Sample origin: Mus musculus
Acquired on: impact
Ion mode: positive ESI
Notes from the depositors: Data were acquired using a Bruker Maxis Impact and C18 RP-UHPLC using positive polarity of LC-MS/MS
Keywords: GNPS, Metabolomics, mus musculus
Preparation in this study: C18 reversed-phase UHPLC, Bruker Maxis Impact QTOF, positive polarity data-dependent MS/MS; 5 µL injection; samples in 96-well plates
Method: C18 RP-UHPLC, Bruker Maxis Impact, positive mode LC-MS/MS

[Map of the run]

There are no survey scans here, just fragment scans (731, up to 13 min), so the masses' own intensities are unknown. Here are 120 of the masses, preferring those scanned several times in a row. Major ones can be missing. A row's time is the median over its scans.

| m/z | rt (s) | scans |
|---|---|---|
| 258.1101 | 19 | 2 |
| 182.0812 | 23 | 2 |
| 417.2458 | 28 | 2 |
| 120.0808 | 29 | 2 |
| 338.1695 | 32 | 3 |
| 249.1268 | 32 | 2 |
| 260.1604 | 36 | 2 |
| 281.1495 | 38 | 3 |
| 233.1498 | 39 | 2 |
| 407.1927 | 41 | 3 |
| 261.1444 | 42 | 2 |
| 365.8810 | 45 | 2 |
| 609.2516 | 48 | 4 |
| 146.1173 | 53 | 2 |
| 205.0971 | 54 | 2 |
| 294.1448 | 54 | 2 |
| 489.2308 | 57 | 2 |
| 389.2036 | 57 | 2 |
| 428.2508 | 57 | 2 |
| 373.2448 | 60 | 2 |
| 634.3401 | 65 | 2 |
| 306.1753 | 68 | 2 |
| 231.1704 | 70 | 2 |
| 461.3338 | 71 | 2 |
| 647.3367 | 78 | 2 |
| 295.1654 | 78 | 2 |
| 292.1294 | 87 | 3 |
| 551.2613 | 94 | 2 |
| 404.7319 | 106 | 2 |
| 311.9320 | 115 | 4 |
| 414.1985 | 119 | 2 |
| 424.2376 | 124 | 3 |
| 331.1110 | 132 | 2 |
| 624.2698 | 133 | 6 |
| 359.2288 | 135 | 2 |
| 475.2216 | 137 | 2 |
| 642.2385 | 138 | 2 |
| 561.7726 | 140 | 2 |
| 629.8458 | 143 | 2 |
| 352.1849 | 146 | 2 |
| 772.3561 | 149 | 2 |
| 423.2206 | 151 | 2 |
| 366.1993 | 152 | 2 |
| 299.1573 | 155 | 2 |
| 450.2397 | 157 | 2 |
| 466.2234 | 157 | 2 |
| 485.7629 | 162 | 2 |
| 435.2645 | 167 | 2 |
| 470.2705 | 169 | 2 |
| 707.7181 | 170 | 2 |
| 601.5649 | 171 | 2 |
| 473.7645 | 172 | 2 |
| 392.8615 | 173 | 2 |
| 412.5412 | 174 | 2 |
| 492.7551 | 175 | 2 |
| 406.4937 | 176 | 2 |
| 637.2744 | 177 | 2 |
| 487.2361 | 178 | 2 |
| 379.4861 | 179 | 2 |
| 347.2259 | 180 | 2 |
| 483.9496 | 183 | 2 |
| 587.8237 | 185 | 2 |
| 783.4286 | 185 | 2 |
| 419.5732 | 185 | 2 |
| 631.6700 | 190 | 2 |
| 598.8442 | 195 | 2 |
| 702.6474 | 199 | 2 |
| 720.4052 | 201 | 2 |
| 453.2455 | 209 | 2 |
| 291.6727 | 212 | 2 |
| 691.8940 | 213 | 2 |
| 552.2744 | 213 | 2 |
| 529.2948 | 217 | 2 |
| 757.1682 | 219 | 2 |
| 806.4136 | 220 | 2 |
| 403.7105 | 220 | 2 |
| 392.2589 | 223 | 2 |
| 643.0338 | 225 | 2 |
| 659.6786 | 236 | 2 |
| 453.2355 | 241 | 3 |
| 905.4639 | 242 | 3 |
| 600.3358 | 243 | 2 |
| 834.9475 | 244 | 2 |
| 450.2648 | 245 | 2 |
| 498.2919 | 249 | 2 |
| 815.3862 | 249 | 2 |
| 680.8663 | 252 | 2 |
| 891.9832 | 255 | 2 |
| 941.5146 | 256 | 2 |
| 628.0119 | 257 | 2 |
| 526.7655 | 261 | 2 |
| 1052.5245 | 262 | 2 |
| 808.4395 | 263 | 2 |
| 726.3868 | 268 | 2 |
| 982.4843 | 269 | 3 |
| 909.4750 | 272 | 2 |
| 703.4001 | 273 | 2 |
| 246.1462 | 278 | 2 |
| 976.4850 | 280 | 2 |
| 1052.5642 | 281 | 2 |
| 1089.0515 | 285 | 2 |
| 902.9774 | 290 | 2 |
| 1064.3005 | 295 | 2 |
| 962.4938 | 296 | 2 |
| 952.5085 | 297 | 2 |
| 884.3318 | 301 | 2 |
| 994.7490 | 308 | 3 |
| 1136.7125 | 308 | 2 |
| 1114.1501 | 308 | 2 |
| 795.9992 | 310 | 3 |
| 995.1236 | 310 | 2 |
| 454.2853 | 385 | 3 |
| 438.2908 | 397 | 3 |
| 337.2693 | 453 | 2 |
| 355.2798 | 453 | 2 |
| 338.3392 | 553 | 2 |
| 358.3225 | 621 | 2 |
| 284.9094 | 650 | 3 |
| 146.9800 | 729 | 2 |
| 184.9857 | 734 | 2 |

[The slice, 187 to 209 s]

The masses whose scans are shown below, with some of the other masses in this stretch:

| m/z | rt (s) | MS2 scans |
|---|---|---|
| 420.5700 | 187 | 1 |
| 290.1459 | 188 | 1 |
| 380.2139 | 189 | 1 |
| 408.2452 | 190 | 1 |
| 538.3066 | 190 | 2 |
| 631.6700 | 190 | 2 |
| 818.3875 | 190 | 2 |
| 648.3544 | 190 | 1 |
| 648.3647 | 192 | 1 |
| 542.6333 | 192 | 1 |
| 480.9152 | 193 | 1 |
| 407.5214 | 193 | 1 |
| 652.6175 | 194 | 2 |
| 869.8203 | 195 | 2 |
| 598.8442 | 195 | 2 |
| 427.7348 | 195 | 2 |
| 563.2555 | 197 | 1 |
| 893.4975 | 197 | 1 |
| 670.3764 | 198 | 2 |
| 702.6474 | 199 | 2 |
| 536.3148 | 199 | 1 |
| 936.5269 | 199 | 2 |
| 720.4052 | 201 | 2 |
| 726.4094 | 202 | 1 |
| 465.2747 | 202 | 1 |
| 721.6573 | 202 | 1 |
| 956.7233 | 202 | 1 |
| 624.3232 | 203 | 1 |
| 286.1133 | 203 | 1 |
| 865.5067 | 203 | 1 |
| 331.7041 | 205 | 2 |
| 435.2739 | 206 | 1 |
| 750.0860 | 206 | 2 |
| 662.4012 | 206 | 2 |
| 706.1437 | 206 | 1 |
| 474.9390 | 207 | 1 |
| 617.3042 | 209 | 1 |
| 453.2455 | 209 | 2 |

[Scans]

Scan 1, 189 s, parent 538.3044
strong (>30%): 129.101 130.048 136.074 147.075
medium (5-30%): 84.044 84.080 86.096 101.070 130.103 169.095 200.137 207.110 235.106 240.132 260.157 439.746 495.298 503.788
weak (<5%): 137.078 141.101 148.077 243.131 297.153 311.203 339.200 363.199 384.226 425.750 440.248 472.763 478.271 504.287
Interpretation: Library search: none. Formula: undetermined. By mass alone: 84.080 C5H10N+, 84.044 C4H6NO+.

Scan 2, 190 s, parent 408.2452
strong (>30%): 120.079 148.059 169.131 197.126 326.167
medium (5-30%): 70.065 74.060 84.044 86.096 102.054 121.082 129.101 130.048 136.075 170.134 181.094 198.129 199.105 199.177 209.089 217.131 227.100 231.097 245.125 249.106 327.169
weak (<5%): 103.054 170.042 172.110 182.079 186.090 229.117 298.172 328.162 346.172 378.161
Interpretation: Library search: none. Formula: undetermined. By mass alone: 86.096 C5H12N+, 84.044 C4H6NO+, 74.060 C3H8NO+, 70.065 C4H8N+.

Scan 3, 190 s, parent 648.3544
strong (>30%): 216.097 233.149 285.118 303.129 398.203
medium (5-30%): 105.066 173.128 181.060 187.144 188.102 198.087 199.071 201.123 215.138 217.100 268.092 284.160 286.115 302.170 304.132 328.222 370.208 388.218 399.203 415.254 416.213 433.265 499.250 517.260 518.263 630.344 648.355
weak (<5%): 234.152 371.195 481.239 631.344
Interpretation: C27H50N7O11+; most likely C27H49N7O11 as [M+H]+. No structure assigned.
Assigned peaks: 105.066 C3H9N2O2+; 173.128 C8H17N2O2+; 181.060 C8H9N2O3+; 187.144 C9H19N2O2+; 188.102 C7H14N3O3+; 198.087 C8H12N3O3+; 199.071 C8H11N2O4+; 201.123 C9H17N2O3+; 215.138 C10H19N2O3+; 216.097 C8H14N3O4+; 233.149 C10H21N2O4+; 268.092 C11H14N3O5+; 284.160 C13H22N3O4+; 286.115 C10H16N5O5+; 302.170 C13H24N3O5+; 370.208 C16H28N5O5+; 433.265 C19H37N4O7+; 481.239 C20H37N2O11+ (C7H13N5 lost); 499.250 C21H35N6O8+ (C6H15NO3 lost); 517.260 C21H37N6O9+ (C6H13NO2 lost); 630.344 C27H48N7O10+ (H2O lost); 648.355 C27H50N7O11+ precursor

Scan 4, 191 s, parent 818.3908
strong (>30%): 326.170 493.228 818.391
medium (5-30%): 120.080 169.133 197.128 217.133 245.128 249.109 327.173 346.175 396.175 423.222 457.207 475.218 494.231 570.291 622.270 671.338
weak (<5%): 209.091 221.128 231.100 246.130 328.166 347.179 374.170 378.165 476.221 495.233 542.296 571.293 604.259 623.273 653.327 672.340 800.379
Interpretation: C38H56N7O13+; most likely C38H55N7O13 as [M+H]+. No structure assigned.
Assigned peaks: 169.133 C9H17N2O+; 197.128 C10H17N2O2+; 217.133 C13H17N2O+; 221.128 C12H17N2O2+; 245.128 C14H17N2O2+; 249.109 C10H13N6O2+; 326.170 C15H24N3O5+; 328.166 C18H22N3O3+; 346.175 C18H24N3O4+; 622.270 C28H40N5O11+ (C10H16N2O2 lost); 800.379 C38H54N7O12+ (H2O lost); 818.391 C38H56N7O13+ precursor
Possible structures for C38H55N7O13 [M+H]+ (probability): 0.19 CC(C)C(NC(=O)C1CCCN1)C(=O)NC(CCC(=O)O)C(=O)N1CCCC1C(=O)NC(Cc1ccccc1)C(=O)NC(C(=O)NC(CCC(=O)O)C(=O)O)C(C)O (in silico); 0.81 other

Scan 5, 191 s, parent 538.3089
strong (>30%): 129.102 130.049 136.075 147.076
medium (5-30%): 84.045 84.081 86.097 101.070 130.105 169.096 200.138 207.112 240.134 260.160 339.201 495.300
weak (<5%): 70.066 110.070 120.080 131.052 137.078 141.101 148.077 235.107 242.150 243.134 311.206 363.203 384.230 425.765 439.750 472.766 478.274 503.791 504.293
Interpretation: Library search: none. Formula: undetermined. By mass alone: 147.076 C5H11N2O3+, 130.049 C5H8NO3+, 101.070 C4H9N2O+, 86.097 C5H12N+, 84.081 C5H10N+, 84.045 C4H6NO+.

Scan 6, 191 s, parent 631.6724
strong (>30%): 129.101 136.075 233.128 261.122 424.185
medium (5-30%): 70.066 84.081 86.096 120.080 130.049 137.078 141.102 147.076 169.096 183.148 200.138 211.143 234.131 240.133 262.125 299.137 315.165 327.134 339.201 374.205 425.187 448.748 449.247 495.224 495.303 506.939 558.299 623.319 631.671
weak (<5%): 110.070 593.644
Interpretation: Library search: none. Formula: undetermined. By mass alone: 141.102 C7H13N2O+, 130.049 C5H8NO3+, 86.096 C5H12N+, 84.081 C5H10N+.

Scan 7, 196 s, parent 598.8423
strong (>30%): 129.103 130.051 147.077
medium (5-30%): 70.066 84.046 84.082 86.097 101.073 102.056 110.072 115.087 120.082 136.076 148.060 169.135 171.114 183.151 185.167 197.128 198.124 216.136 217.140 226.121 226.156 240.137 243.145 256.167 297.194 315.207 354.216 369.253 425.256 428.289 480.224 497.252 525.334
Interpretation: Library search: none. Formula: undetermined. By mass alone: 147.077 C5H11N2O3+, 136.076 C8H10NO+.

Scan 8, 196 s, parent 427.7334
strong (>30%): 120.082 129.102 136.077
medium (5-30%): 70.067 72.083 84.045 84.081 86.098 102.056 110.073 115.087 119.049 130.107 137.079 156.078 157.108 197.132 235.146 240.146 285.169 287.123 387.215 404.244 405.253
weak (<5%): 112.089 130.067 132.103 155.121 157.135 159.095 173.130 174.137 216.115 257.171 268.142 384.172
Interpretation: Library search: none. Formula: undetermined. By mass alone: 157.108 C6H13N4O+, 119.049 C8H7O+.

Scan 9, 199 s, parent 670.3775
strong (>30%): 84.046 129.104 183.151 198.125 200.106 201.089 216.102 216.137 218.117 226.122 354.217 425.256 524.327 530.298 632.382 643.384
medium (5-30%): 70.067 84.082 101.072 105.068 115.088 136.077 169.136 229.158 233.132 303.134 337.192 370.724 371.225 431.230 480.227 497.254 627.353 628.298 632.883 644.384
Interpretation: Ion formula probably C34H56NO12+. The call may need more than this one scan.

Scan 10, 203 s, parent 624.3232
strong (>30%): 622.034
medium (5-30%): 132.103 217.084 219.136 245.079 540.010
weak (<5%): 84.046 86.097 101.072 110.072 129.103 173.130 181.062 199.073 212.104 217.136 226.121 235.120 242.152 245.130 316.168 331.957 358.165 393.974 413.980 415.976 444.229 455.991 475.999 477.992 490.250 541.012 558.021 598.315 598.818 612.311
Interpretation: Ion formula probably C28H50NO14+. The call may need more than this one scan. Some main peaks are unassigned, so the spectrum may be mixed.

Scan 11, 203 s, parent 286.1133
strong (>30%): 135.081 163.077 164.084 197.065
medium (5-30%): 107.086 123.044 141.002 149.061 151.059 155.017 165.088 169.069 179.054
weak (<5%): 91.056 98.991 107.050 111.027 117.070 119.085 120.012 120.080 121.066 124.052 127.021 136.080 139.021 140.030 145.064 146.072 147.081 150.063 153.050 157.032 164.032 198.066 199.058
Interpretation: Ion formula probably C9H20NO9+. The call may need more than this one scan. Some main peaks are unassigned, so the spectrum may be mixed.

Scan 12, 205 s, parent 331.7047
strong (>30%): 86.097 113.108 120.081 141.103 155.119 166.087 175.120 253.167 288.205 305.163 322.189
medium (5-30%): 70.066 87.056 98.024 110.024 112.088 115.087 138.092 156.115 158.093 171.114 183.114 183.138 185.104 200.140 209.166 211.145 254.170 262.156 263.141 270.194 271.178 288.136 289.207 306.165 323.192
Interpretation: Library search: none. Formula: undetermined. By mass alone: 98.024 C4H4NO2+.

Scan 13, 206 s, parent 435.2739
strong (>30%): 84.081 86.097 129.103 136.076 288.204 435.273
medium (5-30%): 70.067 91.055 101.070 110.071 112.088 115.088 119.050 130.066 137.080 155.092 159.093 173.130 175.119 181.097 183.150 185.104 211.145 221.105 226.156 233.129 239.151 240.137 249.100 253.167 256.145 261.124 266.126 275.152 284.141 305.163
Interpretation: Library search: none. Formula: undetermined. By mass alone: 110.071 C5H8N3+, 101.070 C4H9N2O+.

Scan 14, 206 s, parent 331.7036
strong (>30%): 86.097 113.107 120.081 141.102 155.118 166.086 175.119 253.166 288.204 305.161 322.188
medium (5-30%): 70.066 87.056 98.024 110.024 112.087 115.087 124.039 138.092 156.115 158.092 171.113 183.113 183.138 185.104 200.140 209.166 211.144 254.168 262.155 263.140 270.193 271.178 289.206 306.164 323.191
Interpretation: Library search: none. Formula: undetermined. By mass alone: 124.039 C6H6NO2+, 115.087 C5H11N2O+, 113.107 C6H13N2+, 112.087 C5H10N3+, 110.024 C5H4NO2+.

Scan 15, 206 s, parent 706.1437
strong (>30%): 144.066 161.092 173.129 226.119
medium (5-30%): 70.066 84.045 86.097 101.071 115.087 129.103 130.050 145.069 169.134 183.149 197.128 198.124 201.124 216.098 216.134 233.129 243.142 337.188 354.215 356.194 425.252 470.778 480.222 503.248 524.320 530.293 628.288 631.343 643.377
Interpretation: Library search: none. Formula: undetermined. By mass alone: 173.129 C8H17N2O2+, 169.134 C9H17N2O+, 161.092 C6H13N2O3+, 144.066 C6H10NO3+, 130.050 C5H8NO3+, 101.071 C4H9N2O+.

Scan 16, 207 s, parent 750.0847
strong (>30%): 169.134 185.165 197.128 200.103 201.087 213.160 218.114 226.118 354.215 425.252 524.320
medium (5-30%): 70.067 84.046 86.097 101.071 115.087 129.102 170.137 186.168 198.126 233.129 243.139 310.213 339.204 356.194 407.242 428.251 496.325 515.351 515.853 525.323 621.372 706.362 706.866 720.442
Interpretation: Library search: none. Formula: undetermined. By mass alone: 169.134 C9H17N2O+.

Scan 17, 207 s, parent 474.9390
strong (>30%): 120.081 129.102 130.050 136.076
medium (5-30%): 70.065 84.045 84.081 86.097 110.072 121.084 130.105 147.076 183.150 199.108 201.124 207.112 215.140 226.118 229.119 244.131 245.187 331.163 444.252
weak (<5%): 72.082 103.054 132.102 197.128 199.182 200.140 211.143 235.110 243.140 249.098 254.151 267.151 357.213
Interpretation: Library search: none. Formula: undetermined. By mass alone: 147.076 C5H11N2O3+, 136.076 C8H10NO+, 130.050 C5H8NO3+, 84.081 C5H10N+, 70.065 C4H8N+.

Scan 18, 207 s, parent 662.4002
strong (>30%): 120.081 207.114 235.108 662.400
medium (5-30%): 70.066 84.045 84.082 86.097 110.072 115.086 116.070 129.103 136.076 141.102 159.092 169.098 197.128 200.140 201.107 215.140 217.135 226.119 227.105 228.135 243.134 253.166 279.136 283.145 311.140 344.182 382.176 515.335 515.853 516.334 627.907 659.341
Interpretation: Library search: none. Formula: undetermined. By mass alone: 159.092 C10H11N2+, 141.102 C7H13N2O+, 116.070 C5H10NO2+, 115.086 C5H11N2O+.

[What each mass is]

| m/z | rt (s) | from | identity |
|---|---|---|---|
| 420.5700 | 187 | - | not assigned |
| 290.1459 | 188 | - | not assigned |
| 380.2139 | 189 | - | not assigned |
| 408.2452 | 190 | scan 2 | not assigned |
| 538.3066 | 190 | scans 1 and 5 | not assigned |
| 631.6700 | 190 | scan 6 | not assigned |
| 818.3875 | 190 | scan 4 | probably C38H55N7O13 [M+H]+ |
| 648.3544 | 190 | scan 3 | probably C27H49N7O11 [M+H]+ |
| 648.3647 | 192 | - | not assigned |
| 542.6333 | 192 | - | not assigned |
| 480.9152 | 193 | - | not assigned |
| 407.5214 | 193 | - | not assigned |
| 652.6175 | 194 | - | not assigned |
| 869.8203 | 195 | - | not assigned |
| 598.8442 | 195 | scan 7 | not assigned |
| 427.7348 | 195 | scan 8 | not assigned |
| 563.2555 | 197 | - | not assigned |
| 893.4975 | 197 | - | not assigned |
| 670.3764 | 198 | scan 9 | tentatively C34H56NO12+ |
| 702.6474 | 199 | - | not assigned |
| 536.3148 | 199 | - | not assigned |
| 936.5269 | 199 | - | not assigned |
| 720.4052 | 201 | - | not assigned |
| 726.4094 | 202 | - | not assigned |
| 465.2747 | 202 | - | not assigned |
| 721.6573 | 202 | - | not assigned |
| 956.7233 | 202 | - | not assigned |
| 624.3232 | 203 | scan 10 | tentatively C28H50NO14+ (the spectrum may be mixed) |
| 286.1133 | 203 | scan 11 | tentatively C9H20NO9+ (the spectrum may be mixed) |
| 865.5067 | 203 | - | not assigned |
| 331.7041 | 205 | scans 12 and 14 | not assigned |
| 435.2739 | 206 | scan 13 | not assigned |
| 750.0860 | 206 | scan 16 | not assigned |
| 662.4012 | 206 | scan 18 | not assigned |
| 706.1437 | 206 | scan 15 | not assigned |
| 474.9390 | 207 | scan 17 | not assigned |
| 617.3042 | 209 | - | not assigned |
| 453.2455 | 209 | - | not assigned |